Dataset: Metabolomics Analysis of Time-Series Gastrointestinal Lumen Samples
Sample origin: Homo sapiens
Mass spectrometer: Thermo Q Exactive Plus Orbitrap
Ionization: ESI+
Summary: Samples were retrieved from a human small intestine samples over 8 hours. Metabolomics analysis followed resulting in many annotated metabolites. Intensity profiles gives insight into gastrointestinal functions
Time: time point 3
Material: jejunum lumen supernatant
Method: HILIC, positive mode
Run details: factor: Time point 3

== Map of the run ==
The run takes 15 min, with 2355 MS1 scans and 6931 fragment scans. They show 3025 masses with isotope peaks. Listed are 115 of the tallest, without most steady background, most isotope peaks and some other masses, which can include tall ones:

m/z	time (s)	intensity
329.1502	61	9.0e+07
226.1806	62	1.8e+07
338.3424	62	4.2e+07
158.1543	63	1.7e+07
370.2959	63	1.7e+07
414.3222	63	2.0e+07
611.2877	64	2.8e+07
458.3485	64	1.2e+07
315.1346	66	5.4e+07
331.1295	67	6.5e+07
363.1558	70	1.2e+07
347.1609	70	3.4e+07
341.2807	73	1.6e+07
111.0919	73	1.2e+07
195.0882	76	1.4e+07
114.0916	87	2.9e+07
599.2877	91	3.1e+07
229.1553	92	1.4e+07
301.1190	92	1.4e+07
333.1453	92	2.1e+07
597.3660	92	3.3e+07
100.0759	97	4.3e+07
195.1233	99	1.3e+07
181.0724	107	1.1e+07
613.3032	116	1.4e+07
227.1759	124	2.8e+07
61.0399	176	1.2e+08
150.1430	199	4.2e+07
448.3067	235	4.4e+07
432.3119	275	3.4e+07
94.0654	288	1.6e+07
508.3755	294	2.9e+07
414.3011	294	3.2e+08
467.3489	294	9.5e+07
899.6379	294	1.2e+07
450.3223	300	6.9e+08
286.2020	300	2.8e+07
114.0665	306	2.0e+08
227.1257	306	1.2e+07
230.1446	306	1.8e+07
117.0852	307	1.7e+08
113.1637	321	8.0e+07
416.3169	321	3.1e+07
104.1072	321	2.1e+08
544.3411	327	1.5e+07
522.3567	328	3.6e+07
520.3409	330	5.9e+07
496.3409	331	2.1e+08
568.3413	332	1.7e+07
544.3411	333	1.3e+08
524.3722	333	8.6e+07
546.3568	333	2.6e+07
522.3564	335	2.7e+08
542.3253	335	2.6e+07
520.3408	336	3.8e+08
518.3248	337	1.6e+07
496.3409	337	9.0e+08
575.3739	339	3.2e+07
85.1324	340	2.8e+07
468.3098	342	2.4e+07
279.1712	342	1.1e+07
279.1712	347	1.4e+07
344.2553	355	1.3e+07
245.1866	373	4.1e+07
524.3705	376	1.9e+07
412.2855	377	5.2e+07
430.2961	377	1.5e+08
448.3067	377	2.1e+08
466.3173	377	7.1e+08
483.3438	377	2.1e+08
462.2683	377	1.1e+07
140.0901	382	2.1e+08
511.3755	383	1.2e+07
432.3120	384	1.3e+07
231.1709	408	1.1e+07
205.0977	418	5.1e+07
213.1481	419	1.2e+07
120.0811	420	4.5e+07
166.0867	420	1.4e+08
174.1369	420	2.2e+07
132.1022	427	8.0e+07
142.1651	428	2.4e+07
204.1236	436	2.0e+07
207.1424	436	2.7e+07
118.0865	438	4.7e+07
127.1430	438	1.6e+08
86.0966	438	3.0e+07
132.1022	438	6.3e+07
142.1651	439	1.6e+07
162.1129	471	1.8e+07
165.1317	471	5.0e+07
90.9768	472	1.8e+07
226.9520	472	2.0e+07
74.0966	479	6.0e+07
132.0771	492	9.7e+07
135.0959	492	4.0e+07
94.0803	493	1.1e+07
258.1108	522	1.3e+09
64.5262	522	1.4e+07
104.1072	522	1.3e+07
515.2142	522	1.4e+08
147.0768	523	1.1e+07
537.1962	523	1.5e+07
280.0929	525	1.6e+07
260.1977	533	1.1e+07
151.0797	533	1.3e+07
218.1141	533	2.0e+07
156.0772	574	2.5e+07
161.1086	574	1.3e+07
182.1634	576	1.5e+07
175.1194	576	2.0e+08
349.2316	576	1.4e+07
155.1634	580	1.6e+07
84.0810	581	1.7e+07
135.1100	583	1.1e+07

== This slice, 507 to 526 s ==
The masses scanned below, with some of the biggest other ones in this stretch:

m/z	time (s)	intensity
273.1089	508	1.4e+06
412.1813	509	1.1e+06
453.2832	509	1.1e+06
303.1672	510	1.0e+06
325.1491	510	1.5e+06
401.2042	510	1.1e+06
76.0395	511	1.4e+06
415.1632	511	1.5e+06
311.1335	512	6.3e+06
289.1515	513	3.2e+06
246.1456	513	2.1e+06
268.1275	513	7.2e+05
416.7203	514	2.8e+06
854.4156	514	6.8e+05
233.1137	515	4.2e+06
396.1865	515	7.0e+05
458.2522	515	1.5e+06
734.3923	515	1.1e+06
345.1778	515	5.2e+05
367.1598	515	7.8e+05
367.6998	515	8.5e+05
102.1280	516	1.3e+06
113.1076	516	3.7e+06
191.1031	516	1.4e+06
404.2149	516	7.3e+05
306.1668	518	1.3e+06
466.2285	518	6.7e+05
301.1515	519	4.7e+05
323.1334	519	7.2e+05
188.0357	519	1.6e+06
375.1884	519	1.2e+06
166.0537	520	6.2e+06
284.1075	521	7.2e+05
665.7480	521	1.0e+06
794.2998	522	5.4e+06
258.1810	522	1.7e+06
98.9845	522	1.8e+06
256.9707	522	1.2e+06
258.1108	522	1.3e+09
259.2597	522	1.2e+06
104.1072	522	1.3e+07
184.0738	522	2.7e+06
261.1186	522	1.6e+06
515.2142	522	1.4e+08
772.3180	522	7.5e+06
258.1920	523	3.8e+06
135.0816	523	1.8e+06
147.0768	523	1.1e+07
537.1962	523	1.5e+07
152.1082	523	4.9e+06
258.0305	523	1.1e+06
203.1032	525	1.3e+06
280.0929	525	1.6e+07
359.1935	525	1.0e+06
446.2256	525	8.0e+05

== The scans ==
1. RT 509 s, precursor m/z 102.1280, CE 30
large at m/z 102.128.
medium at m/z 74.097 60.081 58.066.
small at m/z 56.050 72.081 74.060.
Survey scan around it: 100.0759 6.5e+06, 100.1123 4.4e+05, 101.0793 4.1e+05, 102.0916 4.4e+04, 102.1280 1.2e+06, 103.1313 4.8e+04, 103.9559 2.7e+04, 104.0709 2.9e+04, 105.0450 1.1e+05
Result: Ion formula C6H16N+; adduct and structure open. Likely class: Organonitrogen compounds.
Peak assignments: 102.128 precursor | 74.097 C4H12N+ | 72.081 C4H10N+ | 60.081 C3H10N+ | 58.066 C3H8N+

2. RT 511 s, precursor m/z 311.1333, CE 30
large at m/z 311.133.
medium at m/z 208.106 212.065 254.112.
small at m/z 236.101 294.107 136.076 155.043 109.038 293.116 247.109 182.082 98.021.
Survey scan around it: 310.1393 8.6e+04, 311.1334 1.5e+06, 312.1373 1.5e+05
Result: C11H20N4NaO5+; most likely C11H20N4O5 as [M+Na]+. No structure assigned.
Peak assignments: 311.133 precursor | 294.107 C11H17N3NaO5+ | 254.112 C9H17N3NaO4+ | 236.101 C9H15N3NaO3+ | 212.065 C6H11N3NaO4+ | 208.106 C8H15N3NaO2+ | 182.082 C9H12NO3+ | 155.043 C4H8N2NaO3+ | 136.076 C8H10NO+ | 109.038 C3H6N2NaO+ | 98.021 C2H5NNaO2+
Possible structures for C11H20N4O5 [M+Na]+ (probability): Val-Asn-Gly, CC(C)C(N)C(=O)NC(CC(N)=O)C(=O)NCC(=O)O: 0.35 | something else: 0.65

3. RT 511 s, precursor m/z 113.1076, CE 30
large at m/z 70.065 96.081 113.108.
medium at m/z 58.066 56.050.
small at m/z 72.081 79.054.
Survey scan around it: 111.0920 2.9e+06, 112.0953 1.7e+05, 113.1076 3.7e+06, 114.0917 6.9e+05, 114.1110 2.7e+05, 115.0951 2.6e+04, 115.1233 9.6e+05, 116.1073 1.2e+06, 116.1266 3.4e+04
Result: Ion formula C6H13N2+; adduct and structure open.
Peak assignments: 113.108 precursor | 96.081 C6H10N+ | 72.081 C4H10N+ | 70.065 C4H8N+ | 58.066 C3H8N+ | 56.050 C3H6N+

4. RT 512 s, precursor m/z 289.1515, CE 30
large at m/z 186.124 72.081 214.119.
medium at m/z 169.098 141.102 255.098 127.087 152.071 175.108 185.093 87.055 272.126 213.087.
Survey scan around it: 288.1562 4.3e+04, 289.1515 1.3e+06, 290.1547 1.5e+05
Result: Elutes with scan 2, and together they fit one molecule, C11H20N4O5, as [M+Na]+ there and [M+H]+ here. That would make the ion C11H21N4O5+.
Peak assignments: 214.119 C9H16N3O3+ | 213.087 C9H13N2O4+ | 186.124 C8H16N3O2+ | 185.093 C8H13N2O3+ | 175.108 C7H15N2O3+ | 169.098 C8H13N2O2+ | 152.071 C8H10NO2+ | 141.102 C7H13N2O+ | 127.087 C6H11N2O+ | 87.055 C3H7N2O+ | 72.081 C4H10N+
Possible structures for C11H20N4O5 [M+H]+ (probability): Asn-Val-Gly, CC(C)C(NC(=O)C(N)CC(N)=O)C(=O)NCC(=O)O: 0.18 | something else: 0.82

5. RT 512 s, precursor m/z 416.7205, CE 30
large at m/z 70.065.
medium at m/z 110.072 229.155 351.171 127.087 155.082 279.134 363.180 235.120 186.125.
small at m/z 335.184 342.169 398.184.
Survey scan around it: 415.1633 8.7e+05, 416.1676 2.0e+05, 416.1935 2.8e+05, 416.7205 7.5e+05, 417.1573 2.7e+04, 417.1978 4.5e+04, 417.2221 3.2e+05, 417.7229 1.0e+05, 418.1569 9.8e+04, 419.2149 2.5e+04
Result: Likely multiply charged ion. Another ion of the same compound would help confirm this.

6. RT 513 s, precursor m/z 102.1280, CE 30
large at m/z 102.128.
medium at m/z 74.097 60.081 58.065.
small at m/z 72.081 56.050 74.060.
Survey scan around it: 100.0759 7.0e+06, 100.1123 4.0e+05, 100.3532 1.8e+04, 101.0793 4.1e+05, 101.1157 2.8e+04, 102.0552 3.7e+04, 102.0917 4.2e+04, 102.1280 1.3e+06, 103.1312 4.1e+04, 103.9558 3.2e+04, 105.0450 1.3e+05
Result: Ion formula C6H16N+; adduct and structure open. Likely class: Organonitrogen compounds.
Peak assignments: 102.128 precursor | 74.097 C4H12N+ | 72.081 C4H10N+ | 60.081 C3H10N+ | 58.065 C3H8N+

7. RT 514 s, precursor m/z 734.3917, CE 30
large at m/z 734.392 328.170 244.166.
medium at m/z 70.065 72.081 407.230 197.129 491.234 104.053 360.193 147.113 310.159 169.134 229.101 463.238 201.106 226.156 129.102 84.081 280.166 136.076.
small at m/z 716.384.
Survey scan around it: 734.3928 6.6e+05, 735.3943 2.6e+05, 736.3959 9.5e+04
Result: C35H56N7O8S+; most likely C35H55N7O8S as [M+H]+. No structure assigned. Likely class: Polypeptides.
Peak assignments: 734.392 precursor | 491.234 C24H35N4O5S+ | 407.230 C20H31N4O5+ | 280.166 C14H22N3O3+ | 244.166 C11H22N3O3+ | 226.156 C11H20N3O2+ | 201.106 C9H17N2OS+ | 197.129 C10H17N2O2+ | 169.134 C9H17N2O+ | 147.113 C6H15N2O2+ | 136.076 C8H10NO+ | 129.102 C6H13N2O+ | 104.053 C4H10NS+ | 84.081 C5H10N+ | 72.081 C4H10N+ | 70.065 C4H8N+
Possible structures for C35H55N7O8S [M+H]+ (probability): CSCCC(N)C(=O)N1CCCC1C(=O)NC(C(=O)NC(Cc1ccc(O)cc1)C(=O)N1CCCC1C(=O)NC(CCCCN)C(=O)O)C(C)C (in silico): 0.14 | something else: 0.86

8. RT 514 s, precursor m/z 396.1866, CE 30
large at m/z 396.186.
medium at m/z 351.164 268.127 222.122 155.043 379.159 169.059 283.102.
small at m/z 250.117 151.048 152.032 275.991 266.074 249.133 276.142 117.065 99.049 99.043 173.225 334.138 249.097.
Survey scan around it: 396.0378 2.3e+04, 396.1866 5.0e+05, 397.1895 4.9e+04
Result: C15H27N5NaO6+; most likely C15H27N5O6 as [M+Na]+. No structure assigned.
Peak assignments: 396.186 precursor | 351.164 C14H24N4NaO5+ | 334.138 C14H21N3NaO5+ | 283.102 C9H16N4NaO5+ | 276.142 C10H23NNaO6+ | 268.127 C10H19N3NaO4+ | 250.117 C10H17N3NaO3+ | 249.133 C10H18N4NaO2+ | 249.097 C9H14N4NaO3+ | 222.122 C9H17N3NaO2+ | 169.059 C5H10N2NaO3+ | 155.043 C4H8N2NaO3+ | 152.032 C5H7NNaO3+ | 151.048 C5H8N2NaO2+

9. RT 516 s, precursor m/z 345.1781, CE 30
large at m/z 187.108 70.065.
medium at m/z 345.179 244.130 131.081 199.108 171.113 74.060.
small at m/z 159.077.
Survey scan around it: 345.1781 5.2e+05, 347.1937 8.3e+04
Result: C14H25N4O6+; most likely C14H24N4O6 as [M+H]+. No structure assigned.
Peak assignments: 345.179 precursor | 244.130 C10H18N3O4+ | 199.108 C9H15N2O3+ | 187.108 C8H15N2O3+ | 171.113 C8H15N2O2+ | 159.077 C6H11N2O3+ | 131.081 C5H11N2O2+ | 74.060 C3H8NO+ | 70.065 C4H8N+
Possible structures for C14H24N4O6 [M+H]+ (probability): CC(NC(=O)C1CCCN1C(=O)C(NC(=O)CN)C(C)O)C(=O)O (in silico): 0.13 | CC(NC(=O)C1CCCN1C(=O)C(C)NC(=O)C(N)CO)C(=O)O (in silico): 0.05 | CC(N)C(=O)NC(CO)C(=O)N1CCCC1C(=O)NC(C)C(=O)O (in silico): 0.03 | something else: 0.79

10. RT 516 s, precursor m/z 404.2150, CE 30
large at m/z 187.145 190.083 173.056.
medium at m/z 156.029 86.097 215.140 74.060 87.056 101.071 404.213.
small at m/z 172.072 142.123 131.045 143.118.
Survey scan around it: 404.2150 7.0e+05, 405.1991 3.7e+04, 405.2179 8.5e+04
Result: C16H30N5O7+; most likely C16H29N5O7 as [M+H]+. No structure assigned.
Peak assignments: 404.213 precursor | 215.140 C10H19N2O3+ | 190.083 C6H12N3O4+ | 187.145 C9H19N2O2+ | 173.056 C6H9N2O4+ | 172.072 C6H10N3O3+ | 156.029 C6H6NO4+ | 143.118 C7H15N2O+ | 142.123 C8H16NO+ | 131.045 C4H7N2O3+ | 101.071 C4H9N2O+ | 87.056 C3H7N2O+ | 86.097 C5H12N+ | 74.060 C3H8NO+
Possible structures for C16H29N5O7 [M+H]+ (probability): CC(C)CC(NC(=O)C(N)C(C)O)C(=O)NC(CC(N)=O)C(=O)NCC(=O)O (in silico): 0.08 | CCC(C)C(NC(=O)C(N)C(C)O)C(=O)NC(CC(N)=O)C(=O)NCC(=O)O (in silico): 0.04 | something else: 0.88

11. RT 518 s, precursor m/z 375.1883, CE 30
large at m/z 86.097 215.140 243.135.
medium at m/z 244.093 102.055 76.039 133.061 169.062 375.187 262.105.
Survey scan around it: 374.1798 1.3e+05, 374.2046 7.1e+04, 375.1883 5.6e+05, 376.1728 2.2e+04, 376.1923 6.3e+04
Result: C15H27N4O7+; most likely C15H26N4O7 as [M+H]+. No structure assigned.
Peak assignments: 375.187 precursor | 244.093 C9H14N3O5+ | 243.135 C11H19N2O4+ | 215.140 C10H19N2O3+ | 169.062 C7H9N2O3+ | 133.061 C4H9N2O3+ | 102.055 C4H8NO2+ | 86.097 C5H12N+ | 76.039 C2H6NO2+

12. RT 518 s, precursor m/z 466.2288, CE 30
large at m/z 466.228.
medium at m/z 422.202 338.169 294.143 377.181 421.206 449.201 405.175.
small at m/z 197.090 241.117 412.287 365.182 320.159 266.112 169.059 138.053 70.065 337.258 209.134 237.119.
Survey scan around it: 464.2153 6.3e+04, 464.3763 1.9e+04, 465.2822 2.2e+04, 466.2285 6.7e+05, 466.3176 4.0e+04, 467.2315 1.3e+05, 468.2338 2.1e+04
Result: C19H33N5NaO7+; most likely C19H33N5O7 as [M+Na]+. No structure assigned.
Peak assignments: 466.228 precursor | 449.201 C19H30N4NaO7+ | 422.202 C17H29N5NaO6+ | 421.206 C18H30N4NaO6+ | 405.175 C17H26N4NaO6+ | 377.181 C16H26N4NaO5+ | 365.182 C17H28NNaO6+• | 338.169 C14H25N3NaO5+ | 320.159 C14H23N3NaO4+ | 294.143 C12H21N3NaO4+ | 266.112 C10H17N3NaO4+ | 241.117 C9H18N2NaO4+ | 237.119 C7H17N4O5+ | 209.134 C16H17+ | 197.090 C7H14N2NaO3+ | 169.059 C5H10N2NaO3+ | 138.053 C5H9NNaO2+ | 70.065 C4H8N+

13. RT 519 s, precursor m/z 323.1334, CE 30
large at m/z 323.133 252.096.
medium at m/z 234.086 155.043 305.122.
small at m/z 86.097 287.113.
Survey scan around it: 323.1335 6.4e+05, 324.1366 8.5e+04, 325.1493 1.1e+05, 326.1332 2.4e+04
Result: Ion formula probably C12H20N4NaO5+.
Peak assignments: 323.133 precursor | 305.122 C12H18N4NaO4+ | 252.096 C9H15N3NaO4+ | 234.086 C9H13N3NaO3+ | 155.043 C4H8N2NaO3+ | 86.097 C5H12N+

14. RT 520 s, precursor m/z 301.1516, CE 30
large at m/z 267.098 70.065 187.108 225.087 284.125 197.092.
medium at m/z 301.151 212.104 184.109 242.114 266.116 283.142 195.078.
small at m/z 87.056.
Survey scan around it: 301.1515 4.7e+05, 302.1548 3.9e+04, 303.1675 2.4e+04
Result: Ion formula C12H21N4O5+; adduct and structure open.
Peak assignments: 301.151 precursor | 284.125 C12H18N3O5+ | 242.114 C10H16N3O4+ | 225.087 C10H13N2O4+ | 212.104 C9H14N3O3+ | 197.092 C9H13N2O3+ | 187.108 C8H15N2O3+ | 184.109 C8H14N3O2+ | 87.056 C3H7N2O+ | 70.065 C4H8N+

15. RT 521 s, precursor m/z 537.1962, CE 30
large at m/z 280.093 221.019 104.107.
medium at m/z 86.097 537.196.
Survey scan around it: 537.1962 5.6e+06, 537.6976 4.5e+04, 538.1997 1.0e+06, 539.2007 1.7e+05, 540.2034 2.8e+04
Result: Ion formula C16H40N2NaO12P2+; adduct and structure open.
Peak assignments: 537.196 precursor | 280.093 C8H20NNaO6P+ | 104.107 C5H14NO+ | 86.097 C5H12N+

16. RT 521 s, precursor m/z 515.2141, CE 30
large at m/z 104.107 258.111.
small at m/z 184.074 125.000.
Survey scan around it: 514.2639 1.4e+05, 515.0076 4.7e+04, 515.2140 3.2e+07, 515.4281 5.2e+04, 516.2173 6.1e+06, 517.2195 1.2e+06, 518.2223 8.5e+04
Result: Ion formula C16H41N2O12P2+; adduct and structure open. Likely class: Glycerophospholipids.
Peak assignments: 258.111 C8H21NO6P+ | 184.074 C5H15NO4P+ | 125.000 C2H6O4P+ | 104.107 C5H14NO+

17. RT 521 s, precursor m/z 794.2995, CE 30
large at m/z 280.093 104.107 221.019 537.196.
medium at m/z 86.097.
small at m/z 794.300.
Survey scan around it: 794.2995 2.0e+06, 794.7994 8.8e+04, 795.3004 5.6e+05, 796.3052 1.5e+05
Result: Fragments with one fitting formula: 104.107 C5H14NO+, 86.097 C5H12N+. No formula scored well. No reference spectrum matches.

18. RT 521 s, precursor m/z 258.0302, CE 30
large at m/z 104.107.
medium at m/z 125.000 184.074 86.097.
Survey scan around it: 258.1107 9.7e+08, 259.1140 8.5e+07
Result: No formula scored well. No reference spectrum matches.

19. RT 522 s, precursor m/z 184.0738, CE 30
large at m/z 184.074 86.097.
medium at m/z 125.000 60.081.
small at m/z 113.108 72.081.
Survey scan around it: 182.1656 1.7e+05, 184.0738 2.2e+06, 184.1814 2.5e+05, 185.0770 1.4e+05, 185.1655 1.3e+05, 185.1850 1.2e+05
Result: Ion formula C5H15NO4P+; adduct and structure open.
Peak assignments: 184.074 precursor | 125.000 C2H6O4P+ | 86.097 C5H12N+ | 72.081 C4H10N+ | 60.081 C3H10N+

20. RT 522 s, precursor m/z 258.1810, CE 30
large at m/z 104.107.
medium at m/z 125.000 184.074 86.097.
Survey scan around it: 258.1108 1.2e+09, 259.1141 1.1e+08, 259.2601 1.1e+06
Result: Fragments with one fitting formula: 104.107 C5H14NO+, 86.097 C5H12N+. No formula scored well. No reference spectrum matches. The spectrum may be mixed.

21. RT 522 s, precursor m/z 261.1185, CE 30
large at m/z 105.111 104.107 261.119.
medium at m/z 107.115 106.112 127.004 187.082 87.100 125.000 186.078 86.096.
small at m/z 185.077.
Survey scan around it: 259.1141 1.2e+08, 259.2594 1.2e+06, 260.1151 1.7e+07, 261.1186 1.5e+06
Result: Fragments with one fitting formula: 104.107 C5H14NO+. No formula scored well. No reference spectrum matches.

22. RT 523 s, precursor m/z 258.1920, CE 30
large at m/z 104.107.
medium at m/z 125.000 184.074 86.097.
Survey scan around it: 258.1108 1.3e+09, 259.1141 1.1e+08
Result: No formula scored well. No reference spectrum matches. The spectrum may be mixed.

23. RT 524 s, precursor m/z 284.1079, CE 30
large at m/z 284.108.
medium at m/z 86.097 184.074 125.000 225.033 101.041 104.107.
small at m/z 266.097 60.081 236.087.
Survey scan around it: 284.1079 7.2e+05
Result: Precursor loses H2O to 266.097, C3H9N to 225.033. Fragments with one fitting formula: 104.107 C5H14NO+, 86.097 C5H12N+, 60.081 C3H10N+. No formula scored well. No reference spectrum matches.

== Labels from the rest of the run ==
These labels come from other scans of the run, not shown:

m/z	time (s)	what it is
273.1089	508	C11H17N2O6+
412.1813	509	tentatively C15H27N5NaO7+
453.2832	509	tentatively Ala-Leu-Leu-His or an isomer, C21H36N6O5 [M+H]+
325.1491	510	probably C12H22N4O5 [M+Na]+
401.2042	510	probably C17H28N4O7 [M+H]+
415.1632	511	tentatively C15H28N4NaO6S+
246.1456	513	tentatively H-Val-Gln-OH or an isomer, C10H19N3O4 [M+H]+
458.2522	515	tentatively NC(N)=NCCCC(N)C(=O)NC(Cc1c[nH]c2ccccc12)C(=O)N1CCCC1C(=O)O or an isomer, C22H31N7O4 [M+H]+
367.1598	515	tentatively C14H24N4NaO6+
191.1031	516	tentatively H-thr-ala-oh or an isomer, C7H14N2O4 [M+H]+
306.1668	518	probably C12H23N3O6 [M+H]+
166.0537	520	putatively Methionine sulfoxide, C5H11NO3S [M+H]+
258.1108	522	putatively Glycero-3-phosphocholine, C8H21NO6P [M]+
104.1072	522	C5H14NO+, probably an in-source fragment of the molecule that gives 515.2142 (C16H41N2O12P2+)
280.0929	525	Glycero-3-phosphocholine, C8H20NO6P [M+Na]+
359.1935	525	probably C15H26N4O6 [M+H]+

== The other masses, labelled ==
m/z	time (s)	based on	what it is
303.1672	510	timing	probably [M+H]+ of the molecule that gives 325.1491 (C12H22N4O5)
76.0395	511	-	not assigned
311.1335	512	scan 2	probably C11H20N4O5 [M+Na]+
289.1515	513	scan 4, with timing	probably [M+H]+ of the molecule that gives 311.1335 (C11H20N4O5)
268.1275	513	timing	probably [M+Na]+ of the molecule that gives 246.1456 (tentatively H-Val-Gln-OH or an isomer)
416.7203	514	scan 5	probably a multiply charged ion
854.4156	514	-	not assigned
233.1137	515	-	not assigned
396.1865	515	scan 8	probably C15H27N5O6 [M+Na]+
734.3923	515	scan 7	probably C35H55N7O8S [M+H]+
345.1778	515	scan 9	probably C14H24N4O6 [M+H]+
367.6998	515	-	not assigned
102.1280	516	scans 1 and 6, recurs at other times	C6H16N+ (perhaps background, or a peak's tail)
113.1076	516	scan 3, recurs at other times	C6H13N2+ (perhaps background, or a peak's tail)
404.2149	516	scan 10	probably C16H29N5O7 [M+H]+
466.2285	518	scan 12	probably C19H33N5O7 [M+Na]+
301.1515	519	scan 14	C12H21N4O5+
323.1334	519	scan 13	tentatively C12H20N4NaO5+
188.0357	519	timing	probably [M+Na]+ of the molecule that gives 166.0537 (putatively Methionine sulfoxide)
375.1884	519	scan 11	probably C15H26N4O7 [M+H]+
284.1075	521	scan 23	not assigned
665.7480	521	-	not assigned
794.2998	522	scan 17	not assigned
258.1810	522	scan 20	not assigned
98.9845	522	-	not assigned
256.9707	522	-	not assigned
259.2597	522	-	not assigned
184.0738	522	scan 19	C5H15NO4P+
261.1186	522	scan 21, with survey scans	probably an isotope peak of 258.1108
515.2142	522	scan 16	C16H41N2O12P2+
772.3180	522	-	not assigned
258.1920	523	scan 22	not assigned
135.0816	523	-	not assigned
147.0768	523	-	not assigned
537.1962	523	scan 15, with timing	probably [2M+Na]+ of the molecule that gives 280.0929 (Glycero-3-phosphocholine)
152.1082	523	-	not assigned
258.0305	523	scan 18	not assigned
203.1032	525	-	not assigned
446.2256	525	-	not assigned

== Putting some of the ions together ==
- At 510 s, 2 masses probably come from one molecule, C12H22N4O5: 325.1491 [M+Na]+ and 303.1672 [M+H]+.
- At 512 s, 2 masses probably come from one molecule, C11H20N4O5: 311.1335 [M+Na]+ and 289.1515 [M+H]+.
- At 513 s, 2 masses probably come from one molecule, tentatively H-Val-Gln-OH or an isomer (C10H19N3O4): 246.1456 [M+H]+ and 268.1275 [M+Na]+.
- At 520 s, 2 masses probably come from one molecule, putatively Methionine sulfoxide (C5H11NO3S): 166.0537 [M+H]+ and 188.0357 [M+Na]+.
- At 525 s, 2 masses probably come from one molecule, Glycero-3-phosphocholine (C8H20NO6P): 280.0929 [M+Na]+ and 537.1962 [2M+Na]+.